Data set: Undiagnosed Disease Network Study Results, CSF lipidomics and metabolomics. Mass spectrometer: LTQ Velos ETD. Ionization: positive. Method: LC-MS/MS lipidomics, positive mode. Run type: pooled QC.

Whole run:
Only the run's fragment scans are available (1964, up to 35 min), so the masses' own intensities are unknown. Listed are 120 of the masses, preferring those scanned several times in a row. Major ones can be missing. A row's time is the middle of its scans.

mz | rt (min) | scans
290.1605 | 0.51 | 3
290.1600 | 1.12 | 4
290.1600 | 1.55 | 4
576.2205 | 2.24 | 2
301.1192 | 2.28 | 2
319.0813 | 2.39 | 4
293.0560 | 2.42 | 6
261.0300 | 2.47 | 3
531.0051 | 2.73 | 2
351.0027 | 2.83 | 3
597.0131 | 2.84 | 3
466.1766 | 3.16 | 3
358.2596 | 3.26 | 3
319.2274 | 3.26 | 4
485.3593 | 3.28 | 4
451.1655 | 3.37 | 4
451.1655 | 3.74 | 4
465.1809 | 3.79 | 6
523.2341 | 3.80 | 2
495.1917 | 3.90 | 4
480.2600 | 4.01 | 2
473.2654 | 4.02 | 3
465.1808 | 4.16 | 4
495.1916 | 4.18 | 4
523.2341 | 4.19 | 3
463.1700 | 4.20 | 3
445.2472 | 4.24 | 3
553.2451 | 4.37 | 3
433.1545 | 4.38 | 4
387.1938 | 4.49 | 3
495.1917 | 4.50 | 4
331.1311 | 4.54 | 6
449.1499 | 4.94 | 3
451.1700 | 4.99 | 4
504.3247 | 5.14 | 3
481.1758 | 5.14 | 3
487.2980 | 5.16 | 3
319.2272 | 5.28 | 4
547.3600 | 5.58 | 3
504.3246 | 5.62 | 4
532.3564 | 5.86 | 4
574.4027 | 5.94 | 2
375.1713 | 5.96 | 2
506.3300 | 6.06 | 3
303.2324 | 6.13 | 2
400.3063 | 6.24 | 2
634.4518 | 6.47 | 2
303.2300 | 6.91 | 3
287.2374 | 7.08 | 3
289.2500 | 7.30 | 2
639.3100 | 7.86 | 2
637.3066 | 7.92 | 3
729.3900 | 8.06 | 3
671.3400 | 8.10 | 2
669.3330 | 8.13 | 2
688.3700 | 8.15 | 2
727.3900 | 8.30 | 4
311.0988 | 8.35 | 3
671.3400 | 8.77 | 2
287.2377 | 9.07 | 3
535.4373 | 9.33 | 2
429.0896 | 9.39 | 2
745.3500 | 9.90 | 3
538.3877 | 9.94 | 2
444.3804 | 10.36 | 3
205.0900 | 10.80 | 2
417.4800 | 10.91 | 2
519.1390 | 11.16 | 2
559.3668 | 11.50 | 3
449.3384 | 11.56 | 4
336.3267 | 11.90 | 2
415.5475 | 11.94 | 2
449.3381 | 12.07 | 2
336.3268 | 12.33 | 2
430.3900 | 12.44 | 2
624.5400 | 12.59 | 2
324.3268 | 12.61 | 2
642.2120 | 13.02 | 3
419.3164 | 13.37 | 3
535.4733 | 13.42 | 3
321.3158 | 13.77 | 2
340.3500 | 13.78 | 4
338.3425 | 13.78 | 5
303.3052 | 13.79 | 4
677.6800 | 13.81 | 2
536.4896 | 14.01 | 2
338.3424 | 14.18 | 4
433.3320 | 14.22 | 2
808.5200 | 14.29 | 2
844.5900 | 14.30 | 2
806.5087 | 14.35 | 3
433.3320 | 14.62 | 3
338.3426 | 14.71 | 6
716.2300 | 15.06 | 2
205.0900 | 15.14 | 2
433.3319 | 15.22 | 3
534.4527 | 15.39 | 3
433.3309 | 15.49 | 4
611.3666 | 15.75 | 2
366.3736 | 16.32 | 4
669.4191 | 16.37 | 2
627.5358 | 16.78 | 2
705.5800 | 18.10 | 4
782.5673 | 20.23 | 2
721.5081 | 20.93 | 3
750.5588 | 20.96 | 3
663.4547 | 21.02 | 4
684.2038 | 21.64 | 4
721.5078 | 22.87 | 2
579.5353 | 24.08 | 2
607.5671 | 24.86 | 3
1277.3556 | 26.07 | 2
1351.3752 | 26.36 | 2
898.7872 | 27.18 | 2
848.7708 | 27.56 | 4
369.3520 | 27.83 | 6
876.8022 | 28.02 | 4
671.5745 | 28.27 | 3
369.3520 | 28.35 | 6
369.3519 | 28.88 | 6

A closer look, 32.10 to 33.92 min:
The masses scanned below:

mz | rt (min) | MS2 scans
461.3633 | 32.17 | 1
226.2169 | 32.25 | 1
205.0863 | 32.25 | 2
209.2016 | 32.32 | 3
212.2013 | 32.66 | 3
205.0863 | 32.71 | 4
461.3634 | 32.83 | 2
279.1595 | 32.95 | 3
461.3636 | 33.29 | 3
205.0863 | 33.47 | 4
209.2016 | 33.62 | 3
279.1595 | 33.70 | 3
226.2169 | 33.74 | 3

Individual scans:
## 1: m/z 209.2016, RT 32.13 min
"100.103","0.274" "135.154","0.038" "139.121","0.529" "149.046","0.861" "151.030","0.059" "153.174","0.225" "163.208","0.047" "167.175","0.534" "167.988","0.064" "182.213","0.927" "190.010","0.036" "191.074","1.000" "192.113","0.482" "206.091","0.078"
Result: Tentative composition C13H25N2+. This scan alone may not settle the call.

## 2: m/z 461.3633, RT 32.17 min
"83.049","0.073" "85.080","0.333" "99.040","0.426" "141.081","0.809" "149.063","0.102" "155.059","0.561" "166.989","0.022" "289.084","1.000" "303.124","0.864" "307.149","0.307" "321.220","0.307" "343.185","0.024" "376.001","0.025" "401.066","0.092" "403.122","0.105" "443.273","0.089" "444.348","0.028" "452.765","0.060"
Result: Tentative composition C29H49O4+. Another ion of the same compound would help confirm this. Some main peaks are unassigned, so the spectrum may be mixed.

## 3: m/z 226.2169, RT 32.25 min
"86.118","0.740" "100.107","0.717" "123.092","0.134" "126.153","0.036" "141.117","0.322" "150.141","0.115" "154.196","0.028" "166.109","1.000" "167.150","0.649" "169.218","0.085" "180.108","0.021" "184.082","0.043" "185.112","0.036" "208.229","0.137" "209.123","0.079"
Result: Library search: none. Formula: undetermined.

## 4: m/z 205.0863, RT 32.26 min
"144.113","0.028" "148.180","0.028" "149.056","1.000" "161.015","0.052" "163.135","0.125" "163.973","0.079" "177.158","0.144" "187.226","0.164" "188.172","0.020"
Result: Tentative composition C12H13O3+. This scan alone may not settle the call. Some main peaks are unassigned, so the spectrum may be mixed.

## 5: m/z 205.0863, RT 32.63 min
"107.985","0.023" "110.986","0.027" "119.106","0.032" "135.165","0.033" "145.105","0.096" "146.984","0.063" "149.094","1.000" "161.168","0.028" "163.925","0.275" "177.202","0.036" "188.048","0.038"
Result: Ion formula C12H13O3+; adduct and structure open. This scan alone may not settle the call. Some main peaks are unassigned, so the spectrum may be mixed.

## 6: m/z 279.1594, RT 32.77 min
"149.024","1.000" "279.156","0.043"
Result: Ion C16H23O4+, likely [M+H]+ of C16H22O4; structure open. Likely class: Benzene and substituted derivatives.
Peak formulas, by exact mass:
- 149.024 C8H5O3+
Candidates for C16H22O4 [M+H]+, with the chance of each:
- 0.35 Dibutyl phthalate, CCCCOC(=O)c1ccccc1C(=O)OCCCC
- 0.07 Diisobutyl phthalate, CC(C)COC(=O)c1ccccc1C(=O)OCC(C)C
- 0.07 Octyl hydrogen phthalate, CCCCCCCCOC(=O)c1ccccc1C(=O)O
- 0.51 other

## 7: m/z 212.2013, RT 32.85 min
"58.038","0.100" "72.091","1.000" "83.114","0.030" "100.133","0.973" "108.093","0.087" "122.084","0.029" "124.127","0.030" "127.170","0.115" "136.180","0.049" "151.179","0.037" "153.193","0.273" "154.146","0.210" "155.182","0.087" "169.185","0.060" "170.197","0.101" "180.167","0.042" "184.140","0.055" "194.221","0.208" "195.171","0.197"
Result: Tentative composition C13H26NO+.

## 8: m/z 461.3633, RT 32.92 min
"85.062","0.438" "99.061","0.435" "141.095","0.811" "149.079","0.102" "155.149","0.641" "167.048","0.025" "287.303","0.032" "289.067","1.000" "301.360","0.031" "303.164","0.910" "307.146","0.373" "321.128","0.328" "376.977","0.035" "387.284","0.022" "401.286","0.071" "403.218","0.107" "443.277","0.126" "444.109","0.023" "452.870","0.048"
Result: Tentative composition C29H49O4+. This scan alone may not settle the call. Some main peaks are unassigned, so the spectrum may be mixed.

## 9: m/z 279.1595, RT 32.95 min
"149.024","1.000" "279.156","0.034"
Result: Ion C16H23O4+, likely [M+H]+ of C16H22O4; structure open. Likely class: Benzene and substituted derivatives.
Peak formulas, by exact mass:
- 149.024 C8H5O3+
Candidates for C16H22O4 [M+H]+, with the chance of each:
- 0.35 Dibutyl phthalate, CCCCOC(=O)c1ccccc1C(=O)OCCCC
- 0.08 Diisobutyl phthalate, CC(C)COC(=O)c1ccccc1C(=O)OCC(C)C
- 0.06 Octyl hydrogen phthalate, CCCCCCCCOC(=O)c1ccccc1C(=O)O
- 0.03 2-Methyl butyl propyl phthalate, CCCOC(=O)c1ccccc1C(=O)OCC(C)CC
- 0.48 other

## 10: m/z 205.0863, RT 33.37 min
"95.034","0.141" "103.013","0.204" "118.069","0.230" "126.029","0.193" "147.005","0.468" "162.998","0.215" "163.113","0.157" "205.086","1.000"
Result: Tentative composition C12H13O3+. This scan alone may not settle the call.

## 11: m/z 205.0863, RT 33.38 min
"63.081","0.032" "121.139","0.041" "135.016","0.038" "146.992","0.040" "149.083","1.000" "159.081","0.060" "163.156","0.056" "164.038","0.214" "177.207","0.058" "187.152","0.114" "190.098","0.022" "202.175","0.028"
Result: Tentative composition C12H13O3+. This scan alone may not settle the call. Some main peaks are unassigned, so the spectrum may be mixed.

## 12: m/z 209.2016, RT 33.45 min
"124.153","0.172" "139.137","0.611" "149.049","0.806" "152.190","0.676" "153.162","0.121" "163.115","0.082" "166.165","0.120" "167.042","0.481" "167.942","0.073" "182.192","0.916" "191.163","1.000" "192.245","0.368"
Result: Tentative composition C13H25N2+. This scan alone may not settle the call.

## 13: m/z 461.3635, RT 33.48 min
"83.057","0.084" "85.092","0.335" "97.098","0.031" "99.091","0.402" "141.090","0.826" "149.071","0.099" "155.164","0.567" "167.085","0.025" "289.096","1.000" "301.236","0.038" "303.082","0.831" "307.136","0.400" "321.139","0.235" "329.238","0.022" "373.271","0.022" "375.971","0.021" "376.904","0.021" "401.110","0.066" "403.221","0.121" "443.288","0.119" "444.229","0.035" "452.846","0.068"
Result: Tentative composition C29H49O4+. Another ion of the same compound would help confirm this. Some main peaks are unassigned, so the spectrum may be mixed.

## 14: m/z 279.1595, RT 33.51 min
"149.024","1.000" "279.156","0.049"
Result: Ion C16H23O4+, likely [M+H]+ of C16H22O4; structure open. Likely class: Benzene and substituted derivatives.
Peak formulas, by exact mass:
- 149.024 C8H5O3+
Candidates for C16H22O4 [M+H]+, with the chance of each:
- 0.30 Dibutyl phthalate, CCCCOC(=O)c1ccccc1C(=O)OCCCC
- 0.07 Diisobutyl phthalate, CC(C)COC(=O)c1ccccc1C(=O)OCC(C)C
- 0.06 Octyl hydrogen phthalate, CCCCCCCCOC(=O)c1ccccc1C(=O)O
- 0.57 other

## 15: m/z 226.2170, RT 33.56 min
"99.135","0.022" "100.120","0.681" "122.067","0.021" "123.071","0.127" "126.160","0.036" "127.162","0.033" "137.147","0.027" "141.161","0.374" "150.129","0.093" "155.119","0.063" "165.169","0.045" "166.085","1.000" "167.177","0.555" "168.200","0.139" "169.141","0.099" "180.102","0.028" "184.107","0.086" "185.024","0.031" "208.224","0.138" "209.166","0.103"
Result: Tentative composition C14H28NO+. This scan alone may not settle the call. Some main peaks are unassigned, so the spectrum may be mixed.

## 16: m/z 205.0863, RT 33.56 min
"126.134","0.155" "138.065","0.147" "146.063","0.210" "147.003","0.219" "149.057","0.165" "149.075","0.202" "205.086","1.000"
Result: Tentative composition C12H13O3+. This scan alone may not settle the call.

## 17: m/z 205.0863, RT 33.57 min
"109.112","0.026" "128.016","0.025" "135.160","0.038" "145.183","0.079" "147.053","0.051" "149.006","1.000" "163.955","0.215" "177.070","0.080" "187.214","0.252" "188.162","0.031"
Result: Tentative composition C12H13O3+. This scan alone may not settle the call. Some main peaks are unassigned, so the spectrum may be mixed.

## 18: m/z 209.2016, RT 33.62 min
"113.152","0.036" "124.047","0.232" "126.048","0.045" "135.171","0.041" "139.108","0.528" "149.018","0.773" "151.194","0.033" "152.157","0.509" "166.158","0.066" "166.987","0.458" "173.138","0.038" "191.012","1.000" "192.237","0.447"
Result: Tentative composition C13H25N2+. This scan alone may not settle the call.

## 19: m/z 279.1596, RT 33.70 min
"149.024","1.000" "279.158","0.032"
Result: Ion C16H23O4+, likely [M+H]+ of C16H22O4; structure open. Likely class: Benzene and substituted derivatives.
Peak formulas, by exact mass:
- 149.024 C8H5O3+
- 279.158 C16H23O4+ (precursor)
Candidates for C16H22O4 [M+H]+, with the chance of each:
- 0.45 Dibutyl phthalate, CCCCOC(=O)c1ccccc1C(=O)OCCCC
- 0.05 Octyl hydrogen phthalate, CCCCCCCCOC(=O)c1ccccc1C(=O)O
- 0.05 Diisobutyl phthalate, CC(C)COC(=O)c1ccccc1C(=O)OCC(C)C
- 0.45 other

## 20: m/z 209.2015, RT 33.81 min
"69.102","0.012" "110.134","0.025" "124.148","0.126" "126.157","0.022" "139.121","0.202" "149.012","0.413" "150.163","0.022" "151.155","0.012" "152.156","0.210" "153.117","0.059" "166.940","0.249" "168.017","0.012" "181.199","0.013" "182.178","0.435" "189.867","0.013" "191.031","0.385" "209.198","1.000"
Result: Reads as siloxane background ion. This scan alone may not settle the call.

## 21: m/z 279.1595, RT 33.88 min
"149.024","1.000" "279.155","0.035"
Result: Ion C16H23O4+, likely [M+H]+ of C16H22O4; structure open. Likely class: Benzene and substituted derivatives.
Peak formulas, by exact mass:
- 149.024 C8H5O3+
Candidates for C16H22O4 [M+H]+, with the chance of each:
- 0.30 Dibutyl phthalate, CCCCOC(=O)c1ccccc1C(=O)OCCCC
- 0.08 Diisobutyl phthalate, CC(C)COC(=O)c1ccccc1C(=O)OCC(C)C
- 0.07 Octyl hydrogen phthalate, CCCCCCCCOC(=O)c1ccccc1C(=O)O
- 0.55 other

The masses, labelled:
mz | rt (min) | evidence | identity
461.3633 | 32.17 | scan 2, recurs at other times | tentatively C29H49O4+ (the spectrum may be mixed) (perhaps background, or a peak's tail)
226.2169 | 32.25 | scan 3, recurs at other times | unknown (perhaps background, or a peak's tail)
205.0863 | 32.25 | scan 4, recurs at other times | tentatively C12H13O3+ (the spectrum may be mixed) (perhaps background, or a peak's tail)
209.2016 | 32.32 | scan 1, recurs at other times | tentatively C13H25N2+ (perhaps background, or a peak's tail)
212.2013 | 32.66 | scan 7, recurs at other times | tentatively C13H26NO+ (perhaps background, or a peak's tail)
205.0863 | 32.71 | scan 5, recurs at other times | probably C12H13O3+ (the spectrum may be mixed) (perhaps background, or a peak's tail)
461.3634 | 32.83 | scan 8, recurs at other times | tentatively C29H49O4+ (the spectrum may be mixed) (perhaps background, or a peak's tail)
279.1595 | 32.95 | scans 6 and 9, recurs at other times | probably C16H22O4 [M+H]+ (perhaps background, or a peak's tail)
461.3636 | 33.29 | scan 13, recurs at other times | tentatively C29H49O4+ (the spectrum may be mixed) (perhaps background, or a peak's tail)
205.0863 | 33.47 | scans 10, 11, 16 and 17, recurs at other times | tentatively C12H13O3+ (perhaps background, or a peak's tail)
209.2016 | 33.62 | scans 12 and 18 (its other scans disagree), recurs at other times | tentatively C13H25N2+ (perhaps background, or a peak's tail)
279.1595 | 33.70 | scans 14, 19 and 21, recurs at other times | probably C16H22O4 [M+H]+ (perhaps background, or a peak's tail)
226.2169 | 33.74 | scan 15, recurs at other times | tentatively C14H28NO+ (the spectrum may be mixed) (perhaps background, or a peak's tail)